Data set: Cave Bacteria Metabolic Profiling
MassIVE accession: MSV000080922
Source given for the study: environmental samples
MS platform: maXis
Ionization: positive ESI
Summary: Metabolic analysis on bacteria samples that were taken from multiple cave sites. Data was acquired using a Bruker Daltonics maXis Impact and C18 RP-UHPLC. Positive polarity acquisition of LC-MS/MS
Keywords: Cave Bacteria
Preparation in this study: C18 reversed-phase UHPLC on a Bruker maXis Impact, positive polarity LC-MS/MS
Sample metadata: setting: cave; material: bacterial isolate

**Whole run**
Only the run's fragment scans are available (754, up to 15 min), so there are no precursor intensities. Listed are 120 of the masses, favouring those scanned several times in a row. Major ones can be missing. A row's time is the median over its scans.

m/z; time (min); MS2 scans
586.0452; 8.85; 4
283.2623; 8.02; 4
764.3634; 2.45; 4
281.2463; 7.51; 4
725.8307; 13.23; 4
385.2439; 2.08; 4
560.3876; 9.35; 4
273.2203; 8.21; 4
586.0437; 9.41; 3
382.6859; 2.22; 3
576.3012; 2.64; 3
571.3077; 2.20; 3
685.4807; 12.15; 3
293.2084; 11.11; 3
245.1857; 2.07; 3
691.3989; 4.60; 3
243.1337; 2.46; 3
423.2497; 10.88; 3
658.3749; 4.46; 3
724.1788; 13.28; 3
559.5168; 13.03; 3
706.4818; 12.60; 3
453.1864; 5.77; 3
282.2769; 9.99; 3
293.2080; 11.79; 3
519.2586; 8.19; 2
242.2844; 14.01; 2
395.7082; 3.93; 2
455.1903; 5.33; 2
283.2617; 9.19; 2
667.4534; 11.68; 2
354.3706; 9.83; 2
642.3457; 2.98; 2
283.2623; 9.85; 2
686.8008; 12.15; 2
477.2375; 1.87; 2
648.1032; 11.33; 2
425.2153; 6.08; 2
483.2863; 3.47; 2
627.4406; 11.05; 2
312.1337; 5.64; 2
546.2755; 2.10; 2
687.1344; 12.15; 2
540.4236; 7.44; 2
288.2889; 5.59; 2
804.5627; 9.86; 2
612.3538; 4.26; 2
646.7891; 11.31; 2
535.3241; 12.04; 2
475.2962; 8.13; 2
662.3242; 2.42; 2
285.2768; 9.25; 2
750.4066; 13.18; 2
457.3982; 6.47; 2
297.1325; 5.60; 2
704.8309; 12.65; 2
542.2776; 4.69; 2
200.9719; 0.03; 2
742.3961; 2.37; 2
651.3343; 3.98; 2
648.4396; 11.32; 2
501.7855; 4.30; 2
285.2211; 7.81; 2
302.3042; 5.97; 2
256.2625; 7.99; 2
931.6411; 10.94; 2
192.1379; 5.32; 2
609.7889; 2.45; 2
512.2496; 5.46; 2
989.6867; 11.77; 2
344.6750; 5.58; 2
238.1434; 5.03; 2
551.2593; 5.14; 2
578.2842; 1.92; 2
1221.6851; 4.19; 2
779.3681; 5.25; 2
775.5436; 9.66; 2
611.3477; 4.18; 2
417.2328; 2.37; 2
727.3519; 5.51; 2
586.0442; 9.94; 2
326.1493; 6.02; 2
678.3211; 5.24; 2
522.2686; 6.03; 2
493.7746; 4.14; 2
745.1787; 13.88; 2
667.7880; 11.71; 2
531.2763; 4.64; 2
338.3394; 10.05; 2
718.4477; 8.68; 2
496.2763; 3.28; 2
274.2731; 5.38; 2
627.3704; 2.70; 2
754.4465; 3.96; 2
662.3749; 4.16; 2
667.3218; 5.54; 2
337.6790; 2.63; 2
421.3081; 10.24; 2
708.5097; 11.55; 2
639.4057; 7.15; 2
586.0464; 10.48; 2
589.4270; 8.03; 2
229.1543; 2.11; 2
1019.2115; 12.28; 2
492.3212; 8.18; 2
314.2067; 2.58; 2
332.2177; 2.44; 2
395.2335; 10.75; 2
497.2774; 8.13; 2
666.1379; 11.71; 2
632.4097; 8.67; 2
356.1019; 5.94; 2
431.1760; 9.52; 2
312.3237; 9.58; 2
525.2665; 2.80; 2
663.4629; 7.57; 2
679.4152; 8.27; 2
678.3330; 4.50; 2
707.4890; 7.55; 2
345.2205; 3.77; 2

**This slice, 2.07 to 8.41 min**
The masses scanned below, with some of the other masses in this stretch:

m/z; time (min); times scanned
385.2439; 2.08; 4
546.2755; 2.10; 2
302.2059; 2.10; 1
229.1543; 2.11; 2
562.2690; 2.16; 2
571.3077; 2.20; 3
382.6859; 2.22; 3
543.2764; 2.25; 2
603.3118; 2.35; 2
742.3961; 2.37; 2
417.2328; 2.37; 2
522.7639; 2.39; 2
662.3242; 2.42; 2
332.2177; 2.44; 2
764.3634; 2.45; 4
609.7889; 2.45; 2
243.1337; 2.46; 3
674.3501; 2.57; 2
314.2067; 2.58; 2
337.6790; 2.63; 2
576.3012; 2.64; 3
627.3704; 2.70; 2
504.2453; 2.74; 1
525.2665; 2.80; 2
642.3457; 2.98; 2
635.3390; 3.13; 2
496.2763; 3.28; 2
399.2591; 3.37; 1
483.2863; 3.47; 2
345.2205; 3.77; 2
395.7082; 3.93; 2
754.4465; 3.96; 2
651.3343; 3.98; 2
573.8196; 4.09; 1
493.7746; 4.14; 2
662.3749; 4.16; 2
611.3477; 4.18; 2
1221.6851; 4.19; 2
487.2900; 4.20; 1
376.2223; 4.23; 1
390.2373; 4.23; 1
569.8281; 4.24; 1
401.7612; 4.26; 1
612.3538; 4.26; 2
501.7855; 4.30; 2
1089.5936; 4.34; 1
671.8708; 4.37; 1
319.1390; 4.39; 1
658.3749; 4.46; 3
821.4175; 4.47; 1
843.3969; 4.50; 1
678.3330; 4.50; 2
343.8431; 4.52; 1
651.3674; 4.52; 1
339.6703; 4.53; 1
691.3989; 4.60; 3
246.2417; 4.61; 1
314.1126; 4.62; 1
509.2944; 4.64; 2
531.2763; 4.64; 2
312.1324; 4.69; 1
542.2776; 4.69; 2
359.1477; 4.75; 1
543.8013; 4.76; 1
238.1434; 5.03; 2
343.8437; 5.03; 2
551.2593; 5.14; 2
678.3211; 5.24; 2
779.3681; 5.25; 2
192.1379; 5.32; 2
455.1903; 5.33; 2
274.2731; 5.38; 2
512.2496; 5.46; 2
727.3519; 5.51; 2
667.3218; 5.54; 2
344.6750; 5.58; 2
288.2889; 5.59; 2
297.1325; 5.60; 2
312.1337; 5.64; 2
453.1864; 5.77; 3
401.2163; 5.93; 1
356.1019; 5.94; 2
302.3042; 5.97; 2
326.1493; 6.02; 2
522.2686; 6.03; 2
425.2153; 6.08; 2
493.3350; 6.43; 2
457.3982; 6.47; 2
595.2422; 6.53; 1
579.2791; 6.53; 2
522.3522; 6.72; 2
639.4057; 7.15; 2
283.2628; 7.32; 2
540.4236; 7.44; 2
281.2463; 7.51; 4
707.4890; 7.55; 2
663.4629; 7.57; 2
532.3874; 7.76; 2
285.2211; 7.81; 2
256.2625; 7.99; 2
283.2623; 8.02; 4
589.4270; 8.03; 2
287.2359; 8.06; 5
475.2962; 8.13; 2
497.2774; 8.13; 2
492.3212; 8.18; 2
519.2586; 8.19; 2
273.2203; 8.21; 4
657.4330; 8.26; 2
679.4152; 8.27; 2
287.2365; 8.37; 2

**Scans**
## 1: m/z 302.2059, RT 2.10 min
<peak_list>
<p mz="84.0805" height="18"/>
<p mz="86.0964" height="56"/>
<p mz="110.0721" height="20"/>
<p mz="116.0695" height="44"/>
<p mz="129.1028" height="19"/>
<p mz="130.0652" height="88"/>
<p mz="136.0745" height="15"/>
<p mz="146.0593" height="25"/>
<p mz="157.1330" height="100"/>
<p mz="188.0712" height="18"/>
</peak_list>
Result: Ion formula probably C14H28N3O4+. This scan alone may not settle the call. Confidence 0.66.
Fragment ions: 84.0805 C5H10N+; 86.0964 C5H12N+; 110.0721 C5H8N3+ loss of C9H20O4; 116.0695 C5H10NO2+ loss of C9H18N2O2; 129.1028 C6H13N2O+ loss of C8H15NO3; 130.0652 C9H8N+; 136.0745 C8H10NO+; 146.0593 C9H8NO+; 157.1330 C8H17N2O+ loss of C6H11NO3

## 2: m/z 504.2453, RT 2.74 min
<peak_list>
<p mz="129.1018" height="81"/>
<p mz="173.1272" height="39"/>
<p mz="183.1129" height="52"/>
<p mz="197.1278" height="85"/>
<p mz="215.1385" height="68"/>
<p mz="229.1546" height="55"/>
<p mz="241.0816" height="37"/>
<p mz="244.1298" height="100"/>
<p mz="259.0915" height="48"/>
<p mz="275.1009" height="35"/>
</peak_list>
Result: No formula scored well. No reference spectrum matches.

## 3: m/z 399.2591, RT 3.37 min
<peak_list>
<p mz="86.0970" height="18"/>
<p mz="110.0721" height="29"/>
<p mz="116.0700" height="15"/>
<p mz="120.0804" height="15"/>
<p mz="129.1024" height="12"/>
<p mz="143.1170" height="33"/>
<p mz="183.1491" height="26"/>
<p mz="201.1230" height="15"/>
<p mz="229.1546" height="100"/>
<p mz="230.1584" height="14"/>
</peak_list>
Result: Ion C19H35N4O5+, likely [M+H]+ of C19H34N4O5; structure open. Confidence 0.90. Class: Polypeptides. This scan alone may not settle the call.
Fragment ions: 86.0970 C5H12N+; 110.0721 C5H8N3+; 116.0700 C5H10NO2+; 120.0804 C8H10N+; 129.1024 C6H13N2O+; 143.1170 C7H15N2O+; 183.1491 C10H19N2O+; 201.1230 C9H17N2O3+ loss of C10H18N2O2; 229.1546 C11H21N2O3+ loss of C8H14N2O2
Structure candidates for C19H34N4O5 [M+H]+, most likely first: CCC(C)C(N)C(=O)N1CCCC1C(=O)NCC(=O)NC(C(=O)O)C(C)CC 11%; CCC(C)C(N)C(=O)N1CCCC1C(=O)NCC(=O)NC(CC(C)C)C(=O)O (in silico) 3%; CC(C)CC(N)C(=O)N1CCCC1C(=O)NCC(=O)NC(CC(C)C)C(=O)O (in silico) 3%; CCC(C)C(NC(=O)CNC(=O)C1CCCN1C(=O)C(N)CC(C)C)C(=O)O (in silico) 3%; other 80%

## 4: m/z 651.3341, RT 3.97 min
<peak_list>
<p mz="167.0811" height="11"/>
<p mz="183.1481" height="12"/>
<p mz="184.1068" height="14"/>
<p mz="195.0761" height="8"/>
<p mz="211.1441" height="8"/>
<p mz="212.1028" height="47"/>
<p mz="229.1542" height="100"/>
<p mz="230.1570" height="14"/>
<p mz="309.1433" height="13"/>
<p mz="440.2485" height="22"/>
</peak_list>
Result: Ion C30H47N6O10+, likely [M+H]+ of C30H46N6O10; structure open. This scan alone may not settle the call. Confidence 0.86.
Fragment ions: 167.0811 C8H11N2O2+; 183.1481 C10H19N2O+; 195.0761 C9H11N2O3+; 211.1441 C11H19N2O2+; 212.1028 C9H14N3O3+; 229.1542 C11H21N2O3+

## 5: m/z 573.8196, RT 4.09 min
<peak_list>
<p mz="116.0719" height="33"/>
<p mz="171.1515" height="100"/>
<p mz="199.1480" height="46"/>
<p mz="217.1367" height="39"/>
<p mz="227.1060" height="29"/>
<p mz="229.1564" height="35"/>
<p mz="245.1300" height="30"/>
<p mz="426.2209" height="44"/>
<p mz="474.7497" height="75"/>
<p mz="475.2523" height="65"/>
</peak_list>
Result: Fragments with one fitting formula: 116.0719 C5H10NO2+. No formula scored well. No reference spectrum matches.

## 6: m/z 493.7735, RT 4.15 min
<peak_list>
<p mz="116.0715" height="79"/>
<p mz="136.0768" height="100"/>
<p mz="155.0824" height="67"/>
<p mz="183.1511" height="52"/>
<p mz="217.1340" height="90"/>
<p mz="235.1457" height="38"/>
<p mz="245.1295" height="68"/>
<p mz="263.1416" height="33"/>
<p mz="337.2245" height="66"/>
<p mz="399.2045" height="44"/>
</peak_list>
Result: Fragments with one fitting formula: 116.0715 C5H10NO2+. No formula scored well. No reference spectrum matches.

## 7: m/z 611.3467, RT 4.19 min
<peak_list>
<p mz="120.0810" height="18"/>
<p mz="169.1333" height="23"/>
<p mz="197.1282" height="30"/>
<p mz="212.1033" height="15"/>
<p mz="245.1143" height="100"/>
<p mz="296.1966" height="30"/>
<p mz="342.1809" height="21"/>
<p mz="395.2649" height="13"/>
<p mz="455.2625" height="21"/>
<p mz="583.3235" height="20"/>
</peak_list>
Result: No formula scored well. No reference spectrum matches.

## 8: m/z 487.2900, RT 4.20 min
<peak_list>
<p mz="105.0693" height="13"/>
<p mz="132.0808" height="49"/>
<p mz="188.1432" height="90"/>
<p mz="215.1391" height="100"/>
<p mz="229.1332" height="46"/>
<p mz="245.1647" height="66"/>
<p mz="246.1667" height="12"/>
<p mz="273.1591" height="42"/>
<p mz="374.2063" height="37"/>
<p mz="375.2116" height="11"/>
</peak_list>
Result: Ion C26H39N4O5+, likely [M+H]+ of C26H38N4O5; structure open. Confidence 0.76.
Fragment ions: 105.0693 C8H9+; 132.0808 C9H10N+; 188.1432 C13H18N+; 215.1391 C10H19N2O3+; 229.1332 C14H17N2O+; 245.1647 C15H21N2O+; 374.2063 C20H28N3O4+ loss of C6H11NO

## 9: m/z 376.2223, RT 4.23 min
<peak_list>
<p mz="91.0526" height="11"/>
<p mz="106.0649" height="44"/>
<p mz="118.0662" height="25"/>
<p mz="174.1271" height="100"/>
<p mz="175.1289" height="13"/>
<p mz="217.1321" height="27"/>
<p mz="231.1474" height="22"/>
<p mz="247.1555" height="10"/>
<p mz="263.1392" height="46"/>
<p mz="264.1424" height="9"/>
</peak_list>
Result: Ion formula probably C20H30N3O4+. This scan alone may not settle the call. Confidence 0.86.
Fragment ions: 91.0526 C7H7+; 106.0649 C7H8N+; 118.0662 C8H8N+; 174.1271 C12H16N+; 217.1321 C13H17N2O+ loss of C7H13NO3; 231.1474 C14H19N2O+ loss of C6H11NO3; 263.1392 C14H19N2O3+ loss of C6H11NO

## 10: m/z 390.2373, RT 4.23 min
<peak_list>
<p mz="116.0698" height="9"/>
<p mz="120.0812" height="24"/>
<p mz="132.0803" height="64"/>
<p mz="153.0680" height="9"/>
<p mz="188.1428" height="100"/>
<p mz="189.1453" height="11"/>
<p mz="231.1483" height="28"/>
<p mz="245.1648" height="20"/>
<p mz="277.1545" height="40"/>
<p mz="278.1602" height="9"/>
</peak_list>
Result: Ion formula probably C21H32N3O4+. Confidence 0.78.
Fragment ions: 116.0698 C5H10NO2+; 120.0812 C8H10N+; 132.0803 C9H10N+; 188.1428 C13H18N+; 231.1483 C14H19N2O+ loss of C7H13NO3; 245.1648 C15H21N2O+ loss of C6H11NO3; 277.1545 C15H21N2O3+ loss of C6H11NO

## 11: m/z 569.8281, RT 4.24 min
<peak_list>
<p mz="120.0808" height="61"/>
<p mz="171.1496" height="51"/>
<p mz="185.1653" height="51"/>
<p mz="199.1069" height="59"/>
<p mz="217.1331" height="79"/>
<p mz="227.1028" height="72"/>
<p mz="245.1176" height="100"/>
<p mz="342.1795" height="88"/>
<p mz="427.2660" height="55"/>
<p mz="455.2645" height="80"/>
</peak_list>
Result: No formula scored well. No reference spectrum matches.

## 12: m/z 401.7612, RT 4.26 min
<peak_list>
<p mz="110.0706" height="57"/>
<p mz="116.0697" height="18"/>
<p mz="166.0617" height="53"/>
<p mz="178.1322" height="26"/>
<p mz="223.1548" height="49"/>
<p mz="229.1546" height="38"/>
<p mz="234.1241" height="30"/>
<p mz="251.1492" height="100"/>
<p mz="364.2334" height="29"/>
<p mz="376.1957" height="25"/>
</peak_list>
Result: Fragments with one fitting formula: 116.0697 C5H10NO2+. No formula scored well. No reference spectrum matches.

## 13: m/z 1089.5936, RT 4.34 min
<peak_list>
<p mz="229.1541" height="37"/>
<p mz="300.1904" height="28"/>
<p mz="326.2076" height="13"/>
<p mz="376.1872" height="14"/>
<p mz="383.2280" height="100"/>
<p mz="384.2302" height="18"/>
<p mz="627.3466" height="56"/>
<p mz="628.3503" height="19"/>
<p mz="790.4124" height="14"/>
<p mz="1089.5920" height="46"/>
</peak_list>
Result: [M+H]+ of C55H80N10O13; a weak lead is CCC(C)C(NC(=O)C1CCCN1C(=O)CNC(=O)C1CCCN1C(=O)C(Cc1ccccc1)NC(=O)C1CCCN1C(=O)C(Cc1ccc(O)cc1)NC(=O)C(NC(=O)C(CC(C)C)NC(=O)C(N)CO)C(C)C)C(=O)O or something close to it. Confidence 0.50.
Structure candidates for C55H80N10O13 [M+H]+, most likely first: CCC(C)C(NC(=O)C1CCCN1C(=O)CNC(=O)C1CCCN1C(=O)C(Cc1ccccc1)NC(=O)C1CCCN1C(=O)C(Cc1ccc(O)cc1)NC(=O)C(NC(=O)C(CC(C)C)NC(=O)C(N)CO)C(C)C)C(=O)O 10%; other 90%

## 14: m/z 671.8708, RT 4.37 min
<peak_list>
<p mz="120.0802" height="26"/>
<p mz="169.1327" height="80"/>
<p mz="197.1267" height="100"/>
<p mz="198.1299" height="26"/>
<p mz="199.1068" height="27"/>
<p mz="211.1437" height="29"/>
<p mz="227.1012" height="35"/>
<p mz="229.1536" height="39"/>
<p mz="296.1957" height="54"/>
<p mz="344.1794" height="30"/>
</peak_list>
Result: No formula scored well. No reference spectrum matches.

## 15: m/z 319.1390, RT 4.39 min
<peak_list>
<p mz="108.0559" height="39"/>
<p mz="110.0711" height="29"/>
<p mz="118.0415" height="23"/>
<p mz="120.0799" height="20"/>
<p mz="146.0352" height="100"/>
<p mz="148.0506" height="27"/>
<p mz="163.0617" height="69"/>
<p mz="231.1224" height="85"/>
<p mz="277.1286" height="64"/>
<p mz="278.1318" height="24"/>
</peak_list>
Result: Ion formula probably C15H19N4O4+. This scan alone may not settle the call. Confidence 0.86.
Fragment ions: 108.0559 C5H6N3+; 110.0711 C5H8N3+; 120.0799 C8H10N+ loss of C7H9N3O4; 146.0352 C7H4N3O+ loss of C8H15NO3; 148.0506 C7H6N3O+ loss of C8H13NO3; 163.0617 C7H7N4O+ loss of C8H12O3; 231.1224 C12H15N4O+ loss of C3H4O3; 277.1286 C13H17N4O3+ loss of C2H2O

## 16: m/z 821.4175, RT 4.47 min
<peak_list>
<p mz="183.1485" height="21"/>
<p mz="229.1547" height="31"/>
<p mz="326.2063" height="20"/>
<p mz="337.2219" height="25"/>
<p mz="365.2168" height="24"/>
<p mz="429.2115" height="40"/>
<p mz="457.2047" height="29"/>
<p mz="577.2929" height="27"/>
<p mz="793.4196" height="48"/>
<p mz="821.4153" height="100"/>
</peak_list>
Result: Ion C41H57N8O10+, likely [M+H]+ of C41H56N8O10; structure open. Confidence 0.77.
Fragment ions: 183.1485 C10H19N2O+; 793.4196 C40H57N8O9+ loss of CO; 821.4153 C41H57N8O10+ precursor

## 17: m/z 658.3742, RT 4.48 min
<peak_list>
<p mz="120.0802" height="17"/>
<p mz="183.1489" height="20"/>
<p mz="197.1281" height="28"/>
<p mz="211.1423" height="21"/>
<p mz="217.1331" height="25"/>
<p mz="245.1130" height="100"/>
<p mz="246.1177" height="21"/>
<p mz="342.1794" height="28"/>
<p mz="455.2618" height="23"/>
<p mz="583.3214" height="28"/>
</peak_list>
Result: No formula scored well. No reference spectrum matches.

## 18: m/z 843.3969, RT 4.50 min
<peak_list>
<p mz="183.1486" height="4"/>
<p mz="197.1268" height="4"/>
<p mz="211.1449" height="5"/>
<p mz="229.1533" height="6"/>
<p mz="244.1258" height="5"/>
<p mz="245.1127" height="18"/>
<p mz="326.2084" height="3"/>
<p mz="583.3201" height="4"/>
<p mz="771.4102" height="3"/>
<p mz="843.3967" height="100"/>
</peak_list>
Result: Appears at about the same time as scan 16, and together they fit one molecule, C41H56N8O10, as [M+H]+ there and [M+Na]+ here. So this ion is probably C41H56N8NaO10+.

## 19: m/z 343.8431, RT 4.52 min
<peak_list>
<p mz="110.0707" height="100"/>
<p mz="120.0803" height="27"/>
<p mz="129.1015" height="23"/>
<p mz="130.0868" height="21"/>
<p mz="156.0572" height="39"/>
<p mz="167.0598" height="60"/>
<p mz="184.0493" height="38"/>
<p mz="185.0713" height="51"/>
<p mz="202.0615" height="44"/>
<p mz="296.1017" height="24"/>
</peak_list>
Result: No formula scored well. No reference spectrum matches.

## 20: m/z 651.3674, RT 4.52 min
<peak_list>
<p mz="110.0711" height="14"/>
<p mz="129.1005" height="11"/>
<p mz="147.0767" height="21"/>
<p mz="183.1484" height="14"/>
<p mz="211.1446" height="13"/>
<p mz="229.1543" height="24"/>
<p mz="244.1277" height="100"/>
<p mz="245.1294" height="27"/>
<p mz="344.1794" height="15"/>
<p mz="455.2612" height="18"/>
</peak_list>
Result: Ion C31H51N6O9+, likely [M+H]+ of C31H50N6O9; structure open. This scan alone may not settle the call. Confidence 0.80.
Fragment ions: 110.0711 C5H8N3+; 147.0767 C5H11N2O3+; 183.1484 C10H19N2O+; 211.1446 C11H19N2O2+; 229.1543 C11H21N2O3+

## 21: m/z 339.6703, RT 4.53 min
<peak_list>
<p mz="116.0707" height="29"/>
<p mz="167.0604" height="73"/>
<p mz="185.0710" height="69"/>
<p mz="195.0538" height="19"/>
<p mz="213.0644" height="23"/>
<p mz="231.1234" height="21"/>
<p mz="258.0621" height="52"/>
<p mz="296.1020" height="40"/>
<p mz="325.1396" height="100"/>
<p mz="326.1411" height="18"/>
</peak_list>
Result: Fragments with one fitting formula: 116.0707 C5H10NO2+. No formula scored well. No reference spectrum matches.

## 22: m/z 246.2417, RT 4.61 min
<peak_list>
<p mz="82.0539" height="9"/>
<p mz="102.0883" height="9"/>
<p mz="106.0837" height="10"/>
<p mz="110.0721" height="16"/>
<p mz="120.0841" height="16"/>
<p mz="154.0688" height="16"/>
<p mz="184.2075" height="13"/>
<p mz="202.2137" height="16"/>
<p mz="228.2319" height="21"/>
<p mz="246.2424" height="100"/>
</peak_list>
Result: Ion formula probably C14H32NO2+.

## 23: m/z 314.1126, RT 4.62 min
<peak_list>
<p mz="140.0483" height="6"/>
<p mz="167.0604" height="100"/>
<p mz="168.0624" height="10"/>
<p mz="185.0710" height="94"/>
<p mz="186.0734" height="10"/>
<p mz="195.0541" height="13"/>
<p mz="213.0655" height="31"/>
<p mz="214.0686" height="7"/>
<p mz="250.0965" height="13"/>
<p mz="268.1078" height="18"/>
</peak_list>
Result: Tentatively CC(O)C(NC(=O)c1cc2c(cn1)[nH]c1ccccc12)C(=O)O (C16H15N3O4, [M+H]+). Confidence 0.61.
Fragment ions: 140.0483 C10H6N+ loss of C6H10N2O4; 167.0604 C11H7N2+ loss of C5H9NO4; 185.0710 C11H9N2O+ loss of C5H7NO3; 195.0541 C12H7N2O+ loss of C4H9NO3; 213.0655 C12H9N2O2+ loss of C4H7NO2; 250.0965 C15H12N3O+ loss of CH2O2 + H2O; 268.1078 C15H14N3O2+ loss of CH2O2
Structure candidates for C16H15N3O4 [M+H]+, most likely first: CC(O)C(NC(=O)c1cc2c(cn1)[nH]c1ccccc12)C(=O)O 61%; CC(O)C(NC(=O)c1nccc2c1[nH]c1ccccc12)C(=O)O (in silico) 4%; other 35%

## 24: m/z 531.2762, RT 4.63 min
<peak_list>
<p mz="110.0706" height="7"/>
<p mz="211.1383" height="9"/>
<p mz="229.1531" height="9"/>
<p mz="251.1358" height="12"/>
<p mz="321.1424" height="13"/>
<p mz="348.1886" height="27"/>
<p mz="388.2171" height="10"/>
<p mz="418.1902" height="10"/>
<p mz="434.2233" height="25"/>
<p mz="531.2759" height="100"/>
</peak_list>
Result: Ion C25H40N4NaO7+, likely [M+Na]+ of C25H40N4O7; structure open. This scan alone may not settle the call. Confidence 0.90.
Fragment ions: 211.1383 C6H19N4O4+; 434.2233 C20H33N3NaO6+ loss of C5H7NO; 531.2759 C25H40N4NaO7+ precursor

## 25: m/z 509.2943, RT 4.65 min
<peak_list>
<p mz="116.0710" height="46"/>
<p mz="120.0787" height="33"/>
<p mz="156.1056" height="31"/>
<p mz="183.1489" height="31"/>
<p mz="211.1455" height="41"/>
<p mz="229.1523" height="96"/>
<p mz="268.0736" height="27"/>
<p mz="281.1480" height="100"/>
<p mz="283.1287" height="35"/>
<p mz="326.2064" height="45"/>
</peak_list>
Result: Comes out with scan 24, and the two masses fit one molecule, C25H40N4O7, as [M+Na]+ there and [M+H]+ here. That would make the ion C25H41N4O7+.
Fragment ions: 116.0710 C5H10NO2+; 183.1489 C10H19N2O+; 211.1455 C11H19N2O2+; 229.1523 C11H21N2O3+; 283.1287 C13H19N2O5+; 326.2064 C16H28N3O4+ loss of C9H13NO3

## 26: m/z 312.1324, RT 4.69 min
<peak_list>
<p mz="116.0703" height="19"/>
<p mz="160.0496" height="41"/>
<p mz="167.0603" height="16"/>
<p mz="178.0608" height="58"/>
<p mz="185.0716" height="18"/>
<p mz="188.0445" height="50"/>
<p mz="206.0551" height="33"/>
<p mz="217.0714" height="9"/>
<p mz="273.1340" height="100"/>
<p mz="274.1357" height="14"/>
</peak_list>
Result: Ion formula probably C17H18N3O3+. Confidence 0.85.
Fragment ions: 116.0703 C5H10NO2+ loss of C12H8N2O; 160.0496 C8H6N3O+ loss of C9H12O2; 167.0603 C11H7N2+ loss of C6H11NO3; 178.0608 C8H8N3O2+ loss of C9H10O; 185.0716 C11H9N2O+ loss of C6H9NO2; 188.0445 C9H6N3O2+ loss of C8H12O; 206.0551 C9H8N3O3+ loss of C8H10

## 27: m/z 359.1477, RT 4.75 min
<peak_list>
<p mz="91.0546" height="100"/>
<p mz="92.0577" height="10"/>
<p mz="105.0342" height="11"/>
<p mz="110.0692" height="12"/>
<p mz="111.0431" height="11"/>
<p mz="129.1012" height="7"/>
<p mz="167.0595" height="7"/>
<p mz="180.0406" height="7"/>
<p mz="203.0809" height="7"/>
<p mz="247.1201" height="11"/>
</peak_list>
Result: Ion C20H23O6+, likely [M+H]+ of C20H22O6; structure open. Confidence 0.82.
Fragment ions: 91.0546 C7H7+; 105.0342 C7H5O+; 111.0431 C6H7O2+
Structure candidates for C20H22O6 [M+H]+, most likely first: OCC1OC(c2ccccc2)OC2C(CO)OC(c3ccccc3)OC12 38%; OCC(O)C1OC(c2ccccc2)OC2COC(c3ccccc3)OC21 21%; OC1C(OCc2ccccc2)OC2COC(c3ccccc3)OC2C1O 3%; other 38%

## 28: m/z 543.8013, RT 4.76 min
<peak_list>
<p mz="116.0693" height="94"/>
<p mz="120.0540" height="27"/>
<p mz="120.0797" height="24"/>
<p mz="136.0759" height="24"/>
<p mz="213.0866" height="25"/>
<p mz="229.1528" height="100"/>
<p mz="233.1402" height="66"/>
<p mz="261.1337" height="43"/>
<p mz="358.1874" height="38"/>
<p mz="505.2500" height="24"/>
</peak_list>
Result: Fragments with one fitting formula: 116.0693 C5H10NO2+. No formula scored well. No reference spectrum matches.

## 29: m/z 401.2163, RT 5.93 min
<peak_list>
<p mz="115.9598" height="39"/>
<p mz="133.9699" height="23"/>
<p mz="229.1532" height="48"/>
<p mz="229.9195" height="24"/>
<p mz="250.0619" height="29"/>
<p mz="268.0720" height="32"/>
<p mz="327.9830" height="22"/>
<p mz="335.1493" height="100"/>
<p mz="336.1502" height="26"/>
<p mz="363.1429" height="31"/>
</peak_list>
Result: No formula scored well. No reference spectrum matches.

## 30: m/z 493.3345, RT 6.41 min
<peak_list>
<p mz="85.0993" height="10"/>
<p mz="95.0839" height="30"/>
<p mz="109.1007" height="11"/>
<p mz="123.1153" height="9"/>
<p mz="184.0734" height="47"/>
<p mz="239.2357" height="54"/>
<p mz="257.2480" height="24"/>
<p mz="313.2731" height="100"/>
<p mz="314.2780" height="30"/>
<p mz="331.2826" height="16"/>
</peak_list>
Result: Losses from the precursor: C6H10O5 to 331.2826, C6H12O6 to 313.2731. No formula scored well. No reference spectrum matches.

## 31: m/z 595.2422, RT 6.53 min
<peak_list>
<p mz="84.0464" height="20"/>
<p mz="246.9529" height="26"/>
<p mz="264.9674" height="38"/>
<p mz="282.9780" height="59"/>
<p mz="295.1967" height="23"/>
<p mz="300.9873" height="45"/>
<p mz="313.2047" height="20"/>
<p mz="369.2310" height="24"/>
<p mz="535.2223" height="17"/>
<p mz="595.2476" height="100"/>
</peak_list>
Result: Losses from the precursor: C2H4O2 to 535.2223. Fragments with one fitting formula: 84.0464 C4H6NO+. Commonly read as 84.0464 (glutamate or glutamine fragment), though other structures fit. No formula scored well. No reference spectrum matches.

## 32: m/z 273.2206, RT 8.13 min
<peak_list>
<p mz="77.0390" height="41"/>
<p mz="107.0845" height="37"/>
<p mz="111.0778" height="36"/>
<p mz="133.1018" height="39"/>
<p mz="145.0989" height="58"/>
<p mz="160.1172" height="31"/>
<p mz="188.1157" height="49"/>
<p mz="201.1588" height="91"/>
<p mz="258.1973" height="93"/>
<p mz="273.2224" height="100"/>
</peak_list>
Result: Ion formula probably C19H29O+. Some main peaks are unassigned, so the spectrum may be mixed.

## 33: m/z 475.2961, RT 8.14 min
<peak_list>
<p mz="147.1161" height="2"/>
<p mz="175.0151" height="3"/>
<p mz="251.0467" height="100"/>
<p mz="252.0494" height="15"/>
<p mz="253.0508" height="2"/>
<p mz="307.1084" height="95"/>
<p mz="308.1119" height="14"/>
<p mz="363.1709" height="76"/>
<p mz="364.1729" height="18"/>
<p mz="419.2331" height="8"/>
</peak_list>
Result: Tentatively bis(2,4-ditert-butylphenyl) hydrogen phosphate, CC(C)(C)c1ccc(OP(=O)(O)Oc2ccc(C(C)(C)C)cc2C(C)(C)C)c(C(C)(C)C)c1 (C28H43O4P, [M+H]+). Confidence 0.57.
Fragment ions: 307.1084 C16H20O4P+ loss of C12H24; 363.1709 C20H28O4P+ loss of C8H16; 419.2331 C24H36O4P+ loss of C4H8
Structure candidates for C28H43O4P [M+H]+, most likely first: bis(2,4-ditert-butylphenyl) hydrogen phosphate, CC(C)(C)c1ccc(OP(=O)(O)Oc2ccc(C(C)(C)C)cc2C(C)(C)C)c(C(C)(C)C)c1 57%; other 43%

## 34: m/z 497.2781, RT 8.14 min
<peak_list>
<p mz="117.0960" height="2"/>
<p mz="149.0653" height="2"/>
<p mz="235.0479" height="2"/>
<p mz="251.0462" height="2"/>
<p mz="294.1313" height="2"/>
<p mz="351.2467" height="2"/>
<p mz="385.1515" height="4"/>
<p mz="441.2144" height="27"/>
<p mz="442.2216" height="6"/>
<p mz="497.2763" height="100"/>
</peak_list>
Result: Appears at about the same time as scan 33, and the two masses fit one molecule, C28H43O4P, as [M+H]+ there and [M+Na]+ here. Tentatively bis(2,4-ditert-butylphenyl) hydrogen phosphate, CC(C)(C)c1ccc(OP(=O)(O)Oc2ccc(C(C)(C)C)cc2C(C)(C)C)c(C(C)(C)C)c1 (C28H43O4P, [M+Na]+). Another ion of the same compound would help confirm this. Confidence 0.54.
Fragment ions: 235.0479 C10H13NaO3P+; 385.1515 C20H27NaO4P+ loss of C8H16; 441.2144 C24H35NaO4P+ loss of C4H8; 497.2763 C28H43NaO4P+ precursor

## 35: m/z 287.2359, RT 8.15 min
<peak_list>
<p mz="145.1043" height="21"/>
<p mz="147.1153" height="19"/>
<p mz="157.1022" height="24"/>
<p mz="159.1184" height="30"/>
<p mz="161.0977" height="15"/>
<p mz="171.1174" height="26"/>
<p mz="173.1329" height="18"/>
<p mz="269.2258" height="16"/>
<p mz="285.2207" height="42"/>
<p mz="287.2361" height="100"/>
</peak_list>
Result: The ion is C20H31O+. Confidence 1.00.
Fragment ions: 147.1153 C11H15+ loss of C9H16O; 157.1022 C12H13+ loss of C8H18O; 159.1184 C12H15+ loss of C8H16O; 161.0977 C11H13O+ loss of C9H18; 171.1174 C13H15+ loss of C7H16O; 173.1329 C13H17+ loss of C7H14O; 269.2258 C20H29+ loss of H2O; 287.2361 C20H31O+ precursor

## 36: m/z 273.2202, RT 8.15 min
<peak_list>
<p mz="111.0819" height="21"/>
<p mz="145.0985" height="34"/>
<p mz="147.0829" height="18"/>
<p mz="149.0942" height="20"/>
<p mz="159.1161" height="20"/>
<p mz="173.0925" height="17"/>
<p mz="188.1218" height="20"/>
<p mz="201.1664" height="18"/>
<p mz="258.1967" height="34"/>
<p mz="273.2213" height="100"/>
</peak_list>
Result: Ion formula probably C19H29O+.

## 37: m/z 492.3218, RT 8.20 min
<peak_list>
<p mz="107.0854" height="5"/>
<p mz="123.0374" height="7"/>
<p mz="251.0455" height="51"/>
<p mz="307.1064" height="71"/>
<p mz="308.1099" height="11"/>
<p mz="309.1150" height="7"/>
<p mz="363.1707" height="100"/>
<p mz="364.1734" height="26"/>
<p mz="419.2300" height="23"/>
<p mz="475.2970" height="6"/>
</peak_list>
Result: Comes out with scan 33, and together they fit one molecule, C28H43O4P, as [M+H]+ there and [M+NH4]+ here. Tentatively bis(2,4-ditert-butylphenyl) hydrogen phosphate, CC(C)(C)c1ccc(OP(=O)(O)Oc2ccc(C(C)(C)C)cc2C(C)(C)C)c(C(C)(C)C)c1 (C28H43O4P, [M+NH4]+). Confidence 0.60. Class: Organic phosphoric acids and derivatives.
Fragment ions: 107.0854 C8H11+; 251.0455 C12H12O4P+; 307.1064 C16H20O4P+ loss of C12H27N; 363.1707 C20H28O4P+ loss of C8H19N; 419.2300 C24H36O4P+ loss of C4H11N; 475.2970 C28H44O4P+ loss of NH3
Structure candidates for C28H43O4P [M+NH4]+, most likely first: bis(2,4-ditert-butylphenyl) hydrogen phosphate, CC(C)(C)c1ccc(OP(=O)(O)Oc2ccc(C(C)(C)C)cc2C(C)(C)C)c(C(C)(C)C)c1 60%; bis(2,6-ditert-butylphenyl) hydrogen phosphate, CC(C)(C)c1cccc(C(C)(C)C)c1OP(=O)(O)Oc1c(C(C)(C)C)cccc1C(C)(C)C 4%; bis(3,5-ditert-butylphenyl) hydrogen phosphate, CC(C)(C)c1cc(OP(=O)(O)Oc2cc(C(C)(C)C)cc(C(C)(C)C)c2)cc(C(C)(C)C)c1 3%; other 33%

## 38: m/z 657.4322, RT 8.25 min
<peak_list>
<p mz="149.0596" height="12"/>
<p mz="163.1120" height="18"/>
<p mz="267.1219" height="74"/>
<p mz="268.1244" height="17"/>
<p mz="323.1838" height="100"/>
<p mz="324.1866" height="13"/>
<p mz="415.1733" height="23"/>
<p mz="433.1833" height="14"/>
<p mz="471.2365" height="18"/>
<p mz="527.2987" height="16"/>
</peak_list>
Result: Tentatively CC(C)(C)c1cc(CCC(=O)OCC(CO)(CO)COC(=O)CCc2cc(C(C)(C)C)c(O)c(C(C)(C)C)c2)cc(C(C)(C)C)c1O (C39H60O8, [M+H]+). Confidence 0.64. Class: Benzene and substituted derivatives.
Fragment ions: 149.0596 C9H9O2+; 163.1120 C11H15O+; 267.1219 C14H19O5+; 323.1838 C18H27O5+; 415.1733 C23H27O7+; 433.1833 C23H29O8+; 471.2365 C27H35O7+ loss of C12H26O; 527.2987 C31H43O7+ loss of C8H18O
Structure candidates for C39H60O8 [M+H]+, most likely first: CC(C)(C)c1cc(CCC(=O)OCC(CO)(CO)COC(=O)CCc2cc(C(C)(C)C)c(O)c(C(C)(C)C)c2)cc(C(C)(C)C)c1O 64%; CC(C)(C)c1cc(CCC(=O)OCC(C)(COC(=O)CCc2cc(C(C)(C)C)c(O)c(C(C)(C)C)c2)C(O)O)cc(C(C)(C)C)c1O 7%; other 29%

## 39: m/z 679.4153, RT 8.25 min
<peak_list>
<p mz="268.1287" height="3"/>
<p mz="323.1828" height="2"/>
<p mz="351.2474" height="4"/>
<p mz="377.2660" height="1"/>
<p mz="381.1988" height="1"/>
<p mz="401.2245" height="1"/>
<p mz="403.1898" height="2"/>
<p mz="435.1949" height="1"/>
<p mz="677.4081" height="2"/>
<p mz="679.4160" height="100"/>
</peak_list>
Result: Comes out with scan 38, and together they fit one molecule, C39H60O8, as [M+H]+ there and [M+Na]+ here. Tentatively CC(C)(C)c1cc(CCC(=O)OCC(CO)(CO)COC(=O)CCc2cc(C(C)(C)C)c(O)c(C(C)(C)C)c2)cc(C(C)(C)C)c1O (C39H60O8, [M+Na]+). Confidence 0.59. Class: Benzene and substituted derivatives. Another ion of the same compound would help confirm this.
Fragment ions: 351.2474 C19H36NaO4+; 403.1898 C24H28NaO4+; 435.1949 C21H32NaO8+; 679.4160 C39H60NaO8+ precursor

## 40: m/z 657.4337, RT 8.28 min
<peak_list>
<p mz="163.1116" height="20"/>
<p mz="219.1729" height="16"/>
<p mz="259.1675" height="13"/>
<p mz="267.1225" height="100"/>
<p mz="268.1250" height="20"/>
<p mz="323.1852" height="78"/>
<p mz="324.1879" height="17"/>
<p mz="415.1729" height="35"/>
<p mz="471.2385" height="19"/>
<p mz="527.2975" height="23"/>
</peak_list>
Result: Tentatively CC(C)(C)c1cc(CCC(=O)OCC(CO)(CO)COC(=O)CCc2cc(C(C)(C)C)c(O)c(C(C)(C)C)c2)cc(C(C)(C)C)c1O (C39H60O8, [M+H]+). Confidence 0.63. Class: Benzene and substituted derivatives.
Fragment ions: 163.1116 C11H15O+; 219.1729 C15H23O+; 259.1675 C17H23O2+; 267.1225 C14H19O5+; 323.1852 C18H27O5+; 415.1729 C23H27O7+; 471.2385 C27H35O7+ loss of C12H26O; 527.2975 C31H43O7+ loss of C8H18O
Structure candidates for C39H60O8 [M+H]+, most likely first: CC(C)(C)c1cc(CCC(=O)OCC(CO)(CO)COC(=O)CCc2cc(C(C)(C)C)c(O)c(C(C)(C)C)c2)cc(C(C)(C)C)c1O 63%; CC(C)(C)c1cc(CCC(=O)OCC(C)(COC(=O)CCc2cc(C(C)(C)C)c(O)c(C(C)(C)C)c2)C(O)O)cc(C(C)(C)C)c1O 7%; other 30%

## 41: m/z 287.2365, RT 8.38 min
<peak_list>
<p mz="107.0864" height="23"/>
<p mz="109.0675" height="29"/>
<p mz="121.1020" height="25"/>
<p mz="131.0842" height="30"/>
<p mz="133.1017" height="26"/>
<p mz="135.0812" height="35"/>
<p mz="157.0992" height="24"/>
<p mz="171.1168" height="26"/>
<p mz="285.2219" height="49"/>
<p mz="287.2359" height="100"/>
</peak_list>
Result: The ion is C20H31O+. Confidence 0.94.
Fragment ions: 107.0864 C8H11+ loss of C12H20O; 121.1020 C9H13+ loss of C11H18O; 131.0842 C10H11+ loss of C10H20O; 133.1017 C10H13+ loss of C10H18O; 135.0812 C9H11O+ loss of C11H20; 171.1168 C13H15+ loss of C7H16O; 287.2359 C20H31O+ precursor

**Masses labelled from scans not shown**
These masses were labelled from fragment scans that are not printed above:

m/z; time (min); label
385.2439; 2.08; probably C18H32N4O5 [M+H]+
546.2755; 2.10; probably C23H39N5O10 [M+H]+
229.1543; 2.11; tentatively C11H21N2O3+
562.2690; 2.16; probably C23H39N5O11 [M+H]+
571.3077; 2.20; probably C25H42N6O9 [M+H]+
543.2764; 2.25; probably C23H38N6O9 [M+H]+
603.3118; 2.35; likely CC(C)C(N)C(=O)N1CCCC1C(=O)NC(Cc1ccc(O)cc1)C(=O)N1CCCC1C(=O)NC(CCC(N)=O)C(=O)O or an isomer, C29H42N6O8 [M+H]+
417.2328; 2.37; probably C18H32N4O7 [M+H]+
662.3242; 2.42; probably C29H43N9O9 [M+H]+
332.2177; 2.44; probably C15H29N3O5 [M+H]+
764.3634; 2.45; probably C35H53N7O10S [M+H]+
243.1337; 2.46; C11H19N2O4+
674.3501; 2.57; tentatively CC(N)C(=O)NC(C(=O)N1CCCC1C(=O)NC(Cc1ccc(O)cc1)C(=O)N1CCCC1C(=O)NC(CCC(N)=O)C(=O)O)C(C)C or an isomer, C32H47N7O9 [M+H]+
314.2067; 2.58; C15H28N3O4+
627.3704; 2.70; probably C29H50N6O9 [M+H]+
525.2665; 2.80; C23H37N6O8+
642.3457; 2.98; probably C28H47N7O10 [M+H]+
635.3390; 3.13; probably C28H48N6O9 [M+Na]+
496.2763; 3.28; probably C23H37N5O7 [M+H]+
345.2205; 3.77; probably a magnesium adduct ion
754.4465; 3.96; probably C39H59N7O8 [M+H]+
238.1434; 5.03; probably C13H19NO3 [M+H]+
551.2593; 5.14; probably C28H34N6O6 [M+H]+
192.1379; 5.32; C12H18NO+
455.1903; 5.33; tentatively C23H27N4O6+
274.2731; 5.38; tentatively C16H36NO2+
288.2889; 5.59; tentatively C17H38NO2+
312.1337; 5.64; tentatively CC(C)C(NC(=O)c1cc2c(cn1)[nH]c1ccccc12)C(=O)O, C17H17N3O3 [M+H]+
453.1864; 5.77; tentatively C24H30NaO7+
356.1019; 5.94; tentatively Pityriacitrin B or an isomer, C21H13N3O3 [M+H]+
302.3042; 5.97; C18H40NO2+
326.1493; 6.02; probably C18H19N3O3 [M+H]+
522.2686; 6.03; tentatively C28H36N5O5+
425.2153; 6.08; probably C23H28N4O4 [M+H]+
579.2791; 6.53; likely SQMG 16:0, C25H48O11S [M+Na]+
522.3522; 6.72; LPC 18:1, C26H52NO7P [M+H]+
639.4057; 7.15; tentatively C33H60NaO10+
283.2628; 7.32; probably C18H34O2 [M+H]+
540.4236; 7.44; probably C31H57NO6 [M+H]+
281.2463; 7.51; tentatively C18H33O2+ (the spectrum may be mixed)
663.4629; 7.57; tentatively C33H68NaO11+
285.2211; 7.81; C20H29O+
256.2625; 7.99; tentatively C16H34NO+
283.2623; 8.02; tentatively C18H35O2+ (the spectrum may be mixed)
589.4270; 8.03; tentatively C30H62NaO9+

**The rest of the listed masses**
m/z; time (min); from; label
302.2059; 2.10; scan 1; tentatively C14H28N3O4+
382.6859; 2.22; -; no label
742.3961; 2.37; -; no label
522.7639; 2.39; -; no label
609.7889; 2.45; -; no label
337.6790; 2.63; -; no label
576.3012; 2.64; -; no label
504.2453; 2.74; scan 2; no label
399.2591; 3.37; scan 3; probably C19H34N4O5 [M+H]+
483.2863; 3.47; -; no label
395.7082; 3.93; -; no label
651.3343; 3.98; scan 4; probably C30H46N6O10 [M+H]+
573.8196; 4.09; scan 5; no label
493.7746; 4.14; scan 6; no label
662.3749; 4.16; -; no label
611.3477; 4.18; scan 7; no label
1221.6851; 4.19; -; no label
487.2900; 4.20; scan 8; probably C26H38N4O5 [M+H]+
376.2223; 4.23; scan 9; tentatively C20H30N3O4+
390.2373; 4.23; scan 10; tentatively C21H32N3O4+
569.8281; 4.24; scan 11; no label
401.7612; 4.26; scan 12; no label
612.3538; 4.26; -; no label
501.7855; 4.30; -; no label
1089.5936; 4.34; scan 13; tentatively CCC(C)C(NC(=O)C1CCCN1C(=O)CNC(=O)C1CCCN1C(=O)C(Cc1ccccc1)NC(=O)C1CCCN1C(=O)C(Cc1ccc(O)cc1)NC(=O)C(NC(=O)C(CC(C)C)NC(=O)C(N)CO)C(C)C)C(=O)O or an isomer, C55H80N10O13 [M+H]+
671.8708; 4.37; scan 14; no label
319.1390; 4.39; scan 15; tentatively C15H19N4O4+
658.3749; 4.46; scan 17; no label
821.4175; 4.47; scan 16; probably C41H56N8O10 [M+H]+
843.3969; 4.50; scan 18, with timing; probably [M+Na]+ of the molecule that gives 821.4175 (C41H56N8O10)
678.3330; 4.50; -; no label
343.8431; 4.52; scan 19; no label
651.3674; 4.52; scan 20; probably C31H50N6O9 [M+H]+
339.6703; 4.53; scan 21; no label
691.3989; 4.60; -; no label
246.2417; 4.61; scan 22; tentatively C14H32NO2+
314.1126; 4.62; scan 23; tentatively CC(O)C(NC(=O)c1cc2c(cn1)[nH]c1ccccc12)C(=O)O, C16H15N3O4 [M+H]+
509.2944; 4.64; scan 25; probably C25H40N4O7 [M+H]+
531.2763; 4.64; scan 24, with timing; probably [M+Na]+ of the molecule that gives 509.2944 (C25H40N4O7)
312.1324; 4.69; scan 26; tentatively C17H18N3O3+
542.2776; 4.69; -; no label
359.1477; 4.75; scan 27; probably C20H22O6 [M+H]+
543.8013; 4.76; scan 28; no label
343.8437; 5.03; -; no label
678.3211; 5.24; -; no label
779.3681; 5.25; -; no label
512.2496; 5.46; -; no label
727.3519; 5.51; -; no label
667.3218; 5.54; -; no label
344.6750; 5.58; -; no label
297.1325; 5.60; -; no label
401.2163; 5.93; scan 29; no label
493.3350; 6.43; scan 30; no label
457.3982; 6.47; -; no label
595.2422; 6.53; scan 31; no label
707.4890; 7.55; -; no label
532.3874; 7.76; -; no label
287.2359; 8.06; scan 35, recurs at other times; C20H31O+ (perhaps background, or a peak's tail)
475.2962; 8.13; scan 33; tentatively bis(2,4-ditert-butylphenyl) hydrogen phosphate, C28H43O4P [M+H]+, usually a lab contaminant
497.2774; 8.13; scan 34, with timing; probably [M+Na]+ of the molecule that gives 475.2962 (C28H43O4P), usually a lab contaminant
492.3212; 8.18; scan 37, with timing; probably [M+NH4]+ of the molecule that gives 475.2962 (C28H43O4P), usually a lab contaminant
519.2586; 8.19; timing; probably [M+2Na-H]+ of the molecule that gives 475.2962 (C28H43O4P), usually a lab contaminant
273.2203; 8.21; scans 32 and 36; tentatively C19H29O+ (the spectrum may be mixed)
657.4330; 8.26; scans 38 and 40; tentatively CC(C)(C)c1cc(CCC(=O)OCC(CO)(CO)COC(=O)CCc2cc(C(C)(C)C)c(O)c(C(C)(C)C)c2)cc(C(C)(C)C)c1O, C39H60O8 [M+H]+, usually a lab contaminant
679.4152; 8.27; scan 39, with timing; probably [M+Na]+ of the molecule that gives 657.4330 (C39H60O8), usually a lab contaminant
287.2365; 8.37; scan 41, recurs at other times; C20H31O+ (perhaps background, or a peak's tail)

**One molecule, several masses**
- At 4.47 min, 2 masses probably come from one molecule, C41H56N8O10: 821.4175 [M+H]+ and 843.3969 [M+Na]+.
- At 4.64 min, 2 masses probably come from one molecule, C25H40N4O7: 509.2944 [M+H]+ and 531.2763 [M+Na]+.
- At 8.13 min, 4 masses probably come from one molecule, tentatively bis(2,4-ditert-butylphenyl) hydrogen phosphate (C28H43O4P), usually a lab contaminant: 475.2962 [M+H]+, 497.2774 [M+Na]+, 492.3212 [M+NH4]+ and 519.2586 [M+2Na-H]+.
- At 8.26 min, 2 masses probably come from one molecule, tentatively CC(C)(C)c1cc(CCC(=O)OCC(CO)(CO)COC(=O)CCc2cc(C(C)(C)C)c(O)c(C(C)(C)C)c2)cc(C(C)(C)C)c1O (C39H60O8), usually a lab contaminant: 657.4330 [M+H]+ and 679.4152 [M+Na]+.